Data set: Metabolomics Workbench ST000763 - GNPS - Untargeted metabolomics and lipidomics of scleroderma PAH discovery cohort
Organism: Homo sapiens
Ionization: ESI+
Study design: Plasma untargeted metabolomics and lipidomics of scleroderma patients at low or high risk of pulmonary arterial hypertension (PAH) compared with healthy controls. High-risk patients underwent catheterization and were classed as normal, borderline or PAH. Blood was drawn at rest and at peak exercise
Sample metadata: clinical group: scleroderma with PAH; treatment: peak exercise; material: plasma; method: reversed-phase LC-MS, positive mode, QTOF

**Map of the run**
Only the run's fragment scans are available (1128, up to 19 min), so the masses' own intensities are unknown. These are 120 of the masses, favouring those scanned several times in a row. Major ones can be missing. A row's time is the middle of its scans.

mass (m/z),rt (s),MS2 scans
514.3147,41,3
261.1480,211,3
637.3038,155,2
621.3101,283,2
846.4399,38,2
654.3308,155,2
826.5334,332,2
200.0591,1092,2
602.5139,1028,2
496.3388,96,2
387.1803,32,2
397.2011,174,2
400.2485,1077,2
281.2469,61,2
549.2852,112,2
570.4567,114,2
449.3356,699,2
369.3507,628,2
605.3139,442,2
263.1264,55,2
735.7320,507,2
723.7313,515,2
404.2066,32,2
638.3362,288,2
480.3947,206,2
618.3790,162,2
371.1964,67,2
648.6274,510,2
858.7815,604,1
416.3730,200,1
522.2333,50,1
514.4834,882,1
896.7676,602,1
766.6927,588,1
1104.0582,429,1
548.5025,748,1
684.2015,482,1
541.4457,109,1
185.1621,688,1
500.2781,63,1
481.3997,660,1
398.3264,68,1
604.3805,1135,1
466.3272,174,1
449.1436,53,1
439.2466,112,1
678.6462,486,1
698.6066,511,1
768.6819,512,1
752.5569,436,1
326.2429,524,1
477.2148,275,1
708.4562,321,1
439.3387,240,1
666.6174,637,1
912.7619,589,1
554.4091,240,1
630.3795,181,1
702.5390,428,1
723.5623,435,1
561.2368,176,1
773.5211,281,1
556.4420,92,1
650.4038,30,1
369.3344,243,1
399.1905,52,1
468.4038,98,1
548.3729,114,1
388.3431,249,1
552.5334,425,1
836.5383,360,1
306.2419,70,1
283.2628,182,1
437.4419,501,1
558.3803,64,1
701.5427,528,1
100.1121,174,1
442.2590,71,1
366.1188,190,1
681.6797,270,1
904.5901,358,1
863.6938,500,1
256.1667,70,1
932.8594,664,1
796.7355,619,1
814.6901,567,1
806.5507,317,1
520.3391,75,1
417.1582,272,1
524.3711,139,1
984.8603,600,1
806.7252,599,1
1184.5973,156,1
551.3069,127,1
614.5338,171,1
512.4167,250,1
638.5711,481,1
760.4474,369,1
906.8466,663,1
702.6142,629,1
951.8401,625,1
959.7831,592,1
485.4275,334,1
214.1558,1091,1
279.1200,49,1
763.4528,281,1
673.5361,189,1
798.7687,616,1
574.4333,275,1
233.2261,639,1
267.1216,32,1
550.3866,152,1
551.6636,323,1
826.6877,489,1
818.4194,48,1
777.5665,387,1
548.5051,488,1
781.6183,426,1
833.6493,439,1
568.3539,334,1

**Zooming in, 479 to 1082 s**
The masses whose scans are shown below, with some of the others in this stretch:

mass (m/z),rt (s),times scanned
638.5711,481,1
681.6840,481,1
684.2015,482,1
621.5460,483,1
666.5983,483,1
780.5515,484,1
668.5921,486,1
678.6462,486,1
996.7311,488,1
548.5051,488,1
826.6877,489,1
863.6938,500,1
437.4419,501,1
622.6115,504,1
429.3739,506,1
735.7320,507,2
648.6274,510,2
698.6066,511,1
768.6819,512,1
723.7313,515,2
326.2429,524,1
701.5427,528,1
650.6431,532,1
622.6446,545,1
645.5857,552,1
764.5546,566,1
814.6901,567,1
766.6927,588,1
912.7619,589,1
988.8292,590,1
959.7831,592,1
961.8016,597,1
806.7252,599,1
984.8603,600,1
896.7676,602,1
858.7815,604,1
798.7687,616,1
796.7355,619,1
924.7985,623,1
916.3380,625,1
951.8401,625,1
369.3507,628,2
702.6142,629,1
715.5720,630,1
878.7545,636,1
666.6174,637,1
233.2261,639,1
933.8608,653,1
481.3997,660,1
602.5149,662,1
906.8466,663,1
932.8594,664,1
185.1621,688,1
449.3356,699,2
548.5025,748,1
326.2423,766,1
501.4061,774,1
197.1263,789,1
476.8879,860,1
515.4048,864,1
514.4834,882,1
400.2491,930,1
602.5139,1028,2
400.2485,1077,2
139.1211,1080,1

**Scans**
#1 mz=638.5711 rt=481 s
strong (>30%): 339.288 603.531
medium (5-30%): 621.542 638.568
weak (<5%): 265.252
The fragments point to diacylglycerol: DG 18:1_18:1, C39H72O5, [M+NH4]+.
Peak formulas, by exact mass:
- 339.288 C21H39O3+
- 603.531 C39H71O4+ (loss of H2O + NH3)
- 621.542 C39H73O5+ (loss of NH3)
- 638.568 C39H76NO5+ precursor

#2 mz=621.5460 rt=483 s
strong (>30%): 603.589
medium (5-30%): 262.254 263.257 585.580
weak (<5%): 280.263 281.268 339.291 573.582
Elutes with scan 1, and together they fit one molecule, C39H72O5, as [M+NH4]+ there and [M+H]+ here. The ion is then C39H73O5+.

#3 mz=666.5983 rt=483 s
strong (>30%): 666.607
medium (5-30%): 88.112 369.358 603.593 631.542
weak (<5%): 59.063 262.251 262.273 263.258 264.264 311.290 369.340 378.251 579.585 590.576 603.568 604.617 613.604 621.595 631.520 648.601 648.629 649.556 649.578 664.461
Best ion formula, uncertain: C41H80NO5+. A better scan would help confirm this. (p = 0.74).
Peak formulas, by exact mass:
- 603.568 C40H75O3+ (loss of CH5NO2)
- 649.578 C41H77O5+ (loss of NH3)
- 666.607 C41H80NO5+ precursor

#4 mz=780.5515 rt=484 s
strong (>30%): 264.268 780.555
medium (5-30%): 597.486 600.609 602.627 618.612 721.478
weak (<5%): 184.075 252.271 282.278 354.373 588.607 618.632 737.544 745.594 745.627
A weak lead: PC 36:5, C44H78NO8P, [M+H]+. The call may need more than this one scan. (p = 0.54).
Peak formulas, by exact mass:
- 184.075 C12H10NO+
- 264.268 C18H34N+
- 282.278 C18H36NO+
- 354.373 C23H48NO+
- 600.609 C41H78NO+ (loss of C3HO7P)
- 721.478 C41H70O8P+ (loss of C3H9N)
- 737.544 C43H78O7P+ (loss of HNCO)
- 780.555 C44H79NO8P+ precursor

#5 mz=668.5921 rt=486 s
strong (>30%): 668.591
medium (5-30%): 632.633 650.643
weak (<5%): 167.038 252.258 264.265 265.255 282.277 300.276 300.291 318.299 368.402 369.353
Ion formula C42H79NNaO3+; adduct and structure open. This ion alone may not settle the call.

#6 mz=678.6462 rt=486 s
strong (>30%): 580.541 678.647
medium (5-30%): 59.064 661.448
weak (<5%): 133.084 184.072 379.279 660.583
Likely inorganic or metal-containing ion. A better scan would help confirm this. (p = 0.77)

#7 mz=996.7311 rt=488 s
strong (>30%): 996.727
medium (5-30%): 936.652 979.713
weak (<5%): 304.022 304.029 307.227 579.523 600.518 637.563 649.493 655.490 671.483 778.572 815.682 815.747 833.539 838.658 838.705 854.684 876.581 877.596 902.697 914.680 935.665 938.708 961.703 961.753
Probably Hex2Cer 42:1;O2, C54H103NO13, as [M+Na]+. This ion alone may not settle the call. (p = 0.75).
Peak formulas, by exact mass:
- 307.227 C19H31O3+
- 600.518 C35H70NO6+
- 778.572 C41H80NO12+
- 996.727 C54H103NNaO13+ precursor

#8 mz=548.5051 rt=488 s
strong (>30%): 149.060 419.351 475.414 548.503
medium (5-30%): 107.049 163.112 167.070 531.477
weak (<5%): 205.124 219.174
[M+NH4]+ of C35H62O3; probably Irganox 1076, CCCCCCCCCCCCCCCCCCOC(=O)CCc1cc(C(C)(C)C)c(O)c(C(C)(C)C)c1 or a near isomer. (p = 0.87). Likely class: Fatty Acyls.
Structure candidates for C35H62O3 [M+NH4]+, most likely first:
- Irganox 1076, CCCCCCCCCCCCCCCCCCOC(=O)CCc1cc(C(C)(C)C)c(O)c(C(C)(C)C)c1, p=0.39
- octadecyl 3-(2,3-ditert-butyl-4-hydroxyphenyl)propanoate, CCCCCCCCCCCCCCCCCCOC(=O)CCc1ccc(O)c(C(C)(C)C)c1C(C)(C)C, p=0.03
- not listed, p=0.58
Peak formulas, by exact mass:
- 107.049 C7H7O+
- 149.060 C9H9O2+
- 163.112 C11H15O+
- 167.070 C9H11O3+
- 419.351 C27H47O3+ (loss of C8H19N)
- 475.414 C31H55O3+ (loss of C4H11N)
- 531.477 C35H63O3+ (loss of NH3)
- 548.503 C35H66NO3+ precursor

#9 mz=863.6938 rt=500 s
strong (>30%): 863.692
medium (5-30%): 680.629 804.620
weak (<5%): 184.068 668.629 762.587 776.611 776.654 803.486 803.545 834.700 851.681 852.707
A weak lead: SM 44:2;O2, C49H97N2O6P, [M+Na]+. (p = 0.66).
Peak formulas, by exact mass:
- 804.620 C46H88NNaO6P+ (loss of C3H9N)
- 863.692 C49H97N2NaO6P+ precursor

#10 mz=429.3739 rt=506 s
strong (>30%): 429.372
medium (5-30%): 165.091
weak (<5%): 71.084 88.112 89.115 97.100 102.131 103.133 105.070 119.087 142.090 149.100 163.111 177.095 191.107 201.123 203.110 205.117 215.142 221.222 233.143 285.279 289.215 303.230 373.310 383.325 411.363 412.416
Best ion formula, uncertain: C29H49O2+. (p = 0.77).
Peak formulas, by exact mass:
- 163.111 C11H15O+
- 165.091 C10H13O2+
- 191.107 C12H15O2+
- 215.142 C15H19O+
- 289.215 C19H29O2+ (loss of C10H20)
- 303.230 C20H31O2+ (loss of C9H18)
- 373.310 C25H41O2+ (loss of C4H8)
- 411.363 C29H47O+ (loss of H2O)
- 429.372 C29H49O2+ precursor

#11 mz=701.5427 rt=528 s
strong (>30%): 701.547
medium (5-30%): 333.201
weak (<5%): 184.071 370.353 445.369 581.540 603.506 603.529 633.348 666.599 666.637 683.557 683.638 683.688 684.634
Best ion formula, uncertain: C45H74NaO4+. This ion alone may not settle the call.

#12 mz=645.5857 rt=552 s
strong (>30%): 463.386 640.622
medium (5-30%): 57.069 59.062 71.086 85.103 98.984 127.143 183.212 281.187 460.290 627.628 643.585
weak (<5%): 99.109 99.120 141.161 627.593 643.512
Fragments with one fitting formula: 71.086 C5H11+, 57.069 C4H9+. Formula: undetermined. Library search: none.

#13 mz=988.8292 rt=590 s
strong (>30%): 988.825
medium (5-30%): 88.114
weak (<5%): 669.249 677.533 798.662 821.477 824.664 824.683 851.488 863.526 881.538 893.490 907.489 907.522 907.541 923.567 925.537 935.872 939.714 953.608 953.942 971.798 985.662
Best ion formula, uncertain: C64H110NO6+.

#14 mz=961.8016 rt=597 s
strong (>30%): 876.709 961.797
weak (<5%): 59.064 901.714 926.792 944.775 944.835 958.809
Best ion formula, uncertain: C61H105N2O6+. This ion alone may not settle the call. (p = 0.65).
Peak formulas, by exact mass:
- 876.709 C56H94NO6+ (loss of C5H11N)
- 961.797 C61H105N2O6+ precursor

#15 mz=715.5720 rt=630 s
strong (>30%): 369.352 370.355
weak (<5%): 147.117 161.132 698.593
Ranked ion formulas (unconfirmed): C40H80N2O6P+ 0.30. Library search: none.

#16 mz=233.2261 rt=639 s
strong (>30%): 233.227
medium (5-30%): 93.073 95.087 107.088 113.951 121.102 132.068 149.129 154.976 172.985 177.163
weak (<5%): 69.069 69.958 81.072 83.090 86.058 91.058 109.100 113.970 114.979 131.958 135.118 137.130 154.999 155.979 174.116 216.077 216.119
Best ion formula, uncertain: C17H29+. The call may need more than this one scan.

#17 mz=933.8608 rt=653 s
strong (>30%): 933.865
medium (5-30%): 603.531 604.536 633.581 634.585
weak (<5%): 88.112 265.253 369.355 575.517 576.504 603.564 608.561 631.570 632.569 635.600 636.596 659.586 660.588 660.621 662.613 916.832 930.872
Best ion formula, uncertain: C58H113N2O6+. This ion alone may not settle the call. (p = 0.68).
Peak formulas, by exact mass:
- 635.600 C41H79O4+
- 636.596 C40H78NO4+
- 660.588 C42H78NO4+
- 916.832 C58H110NO6+ (loss of NH3)
- 933.865 C58H113N2O6+ precursor

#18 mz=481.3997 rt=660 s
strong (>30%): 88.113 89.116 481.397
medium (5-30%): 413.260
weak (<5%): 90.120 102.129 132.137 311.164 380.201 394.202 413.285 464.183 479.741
Best ion formula, uncertain: C28H53N2O4+. This ion alone may not settle the call.

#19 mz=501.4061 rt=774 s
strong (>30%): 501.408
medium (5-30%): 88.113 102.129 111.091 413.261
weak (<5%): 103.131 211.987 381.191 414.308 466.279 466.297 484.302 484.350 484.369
Fragments with one fitting formula: 111.091 C6H11N2+, 102.129 C6H16N+, 88.113 C5H14N+. Ranked ion formulas (unconfirmed): C31H53N2O3+ 0.15. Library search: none.

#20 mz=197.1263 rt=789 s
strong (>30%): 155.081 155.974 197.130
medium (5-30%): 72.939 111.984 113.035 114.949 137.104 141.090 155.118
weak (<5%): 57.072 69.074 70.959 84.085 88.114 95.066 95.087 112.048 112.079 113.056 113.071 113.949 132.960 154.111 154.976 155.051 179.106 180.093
Losses from the precursor: C3H6 to 155.081, C2H4O2 to 137.104. Fragments with one fitting formula: 113.071 C5H9N2O+. Formula: undetermined. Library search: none.

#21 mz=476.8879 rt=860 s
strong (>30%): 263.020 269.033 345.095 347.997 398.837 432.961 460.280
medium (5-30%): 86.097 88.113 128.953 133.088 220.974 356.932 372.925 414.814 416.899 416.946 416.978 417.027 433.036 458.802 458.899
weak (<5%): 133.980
Fragments with one fitting formula: 88.113 C5H14N+, 86.097 C5H12N+. Formula: undetermined. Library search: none.

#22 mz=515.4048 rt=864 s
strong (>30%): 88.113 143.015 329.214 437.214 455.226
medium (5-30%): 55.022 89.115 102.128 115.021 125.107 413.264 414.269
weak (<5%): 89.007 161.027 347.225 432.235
Fragments with one fitting formula: 125.107 C7H13N2+, 102.128 C6H16N+. Formula: undetermined. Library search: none.

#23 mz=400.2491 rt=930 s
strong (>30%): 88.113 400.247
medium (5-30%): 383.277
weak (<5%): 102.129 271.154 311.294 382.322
Fragments with one fitting formula: 88.113 C5H14N+. Ranked ion formulas (unconfirmed): C24H34NO4+ 0.19. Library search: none.

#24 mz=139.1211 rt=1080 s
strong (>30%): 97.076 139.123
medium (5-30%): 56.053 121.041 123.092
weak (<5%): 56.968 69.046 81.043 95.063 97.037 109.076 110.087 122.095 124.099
Formula: undetermined. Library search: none.

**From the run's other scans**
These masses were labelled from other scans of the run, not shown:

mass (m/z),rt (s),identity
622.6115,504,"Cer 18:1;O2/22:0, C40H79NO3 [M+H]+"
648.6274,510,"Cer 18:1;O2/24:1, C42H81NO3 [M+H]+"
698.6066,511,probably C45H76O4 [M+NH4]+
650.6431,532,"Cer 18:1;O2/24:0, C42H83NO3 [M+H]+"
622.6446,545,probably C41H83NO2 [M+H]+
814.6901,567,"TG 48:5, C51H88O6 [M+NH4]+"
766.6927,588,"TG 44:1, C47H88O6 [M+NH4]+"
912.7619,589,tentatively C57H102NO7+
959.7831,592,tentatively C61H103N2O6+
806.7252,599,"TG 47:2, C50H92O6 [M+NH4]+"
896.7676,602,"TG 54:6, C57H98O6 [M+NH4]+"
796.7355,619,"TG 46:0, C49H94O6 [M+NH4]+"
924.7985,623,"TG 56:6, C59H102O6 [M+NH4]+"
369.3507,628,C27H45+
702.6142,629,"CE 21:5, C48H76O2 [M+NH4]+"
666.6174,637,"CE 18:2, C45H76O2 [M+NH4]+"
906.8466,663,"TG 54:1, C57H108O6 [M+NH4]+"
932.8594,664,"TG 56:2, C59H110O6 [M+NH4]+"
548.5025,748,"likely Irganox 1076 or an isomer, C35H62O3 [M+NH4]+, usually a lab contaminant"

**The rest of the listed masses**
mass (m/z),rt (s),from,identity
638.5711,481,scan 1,"DG 18:1_18:1, C39H72O5 [M+NH4]+"
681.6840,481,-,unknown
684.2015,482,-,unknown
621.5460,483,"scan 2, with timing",probably [M+H]+ of the molecule that gives 638.5711 (DG 18:1_18:1)
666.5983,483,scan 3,tentatively C41H80NO5+
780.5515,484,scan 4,"tentatively PC 36:5, C44H78NO8P [M+H]+"
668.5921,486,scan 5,probably C42H79NNaO3+
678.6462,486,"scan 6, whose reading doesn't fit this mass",unknown
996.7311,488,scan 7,"likely Hex2Cer 42:1;O2, C54H103NO13 [M+Na]+"
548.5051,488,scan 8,"likely Irganox 1076 or an isomer, C35H62O3 [M+NH4]+, usually a lab contaminant"
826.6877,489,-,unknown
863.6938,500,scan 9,"tentatively SM 44:2;O2, C49H97N2O6P [M+Na]+"
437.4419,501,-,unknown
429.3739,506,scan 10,tentatively C29H49O2+
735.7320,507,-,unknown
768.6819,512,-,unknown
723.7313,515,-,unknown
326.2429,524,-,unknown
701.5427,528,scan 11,tentatively C45H74NaO4+
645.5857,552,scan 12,unknown
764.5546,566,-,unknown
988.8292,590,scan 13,tentatively C64H110NO6+
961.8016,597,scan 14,tentatively C61H105N2O6+
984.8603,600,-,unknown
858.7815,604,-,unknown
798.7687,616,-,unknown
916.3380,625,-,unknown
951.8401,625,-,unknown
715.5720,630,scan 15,unknown
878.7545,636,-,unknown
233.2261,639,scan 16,tentatively C17H29+
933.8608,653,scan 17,tentatively C58H113N2O6+
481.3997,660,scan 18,tentatively C28H53N2O4+
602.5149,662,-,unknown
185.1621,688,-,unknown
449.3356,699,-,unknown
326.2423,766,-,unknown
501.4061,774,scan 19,unknown
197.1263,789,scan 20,unknown
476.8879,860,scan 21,unknown
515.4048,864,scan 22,unknown
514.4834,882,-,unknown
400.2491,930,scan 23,unknown
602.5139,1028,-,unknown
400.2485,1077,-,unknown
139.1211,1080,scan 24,unknown

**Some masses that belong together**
- At 481 s, 2 masses probably come from one molecule, DG 18:1_18:1 (C39H72O5): 638.5711 [M+NH4]+ and 621.5460 [M+H]+.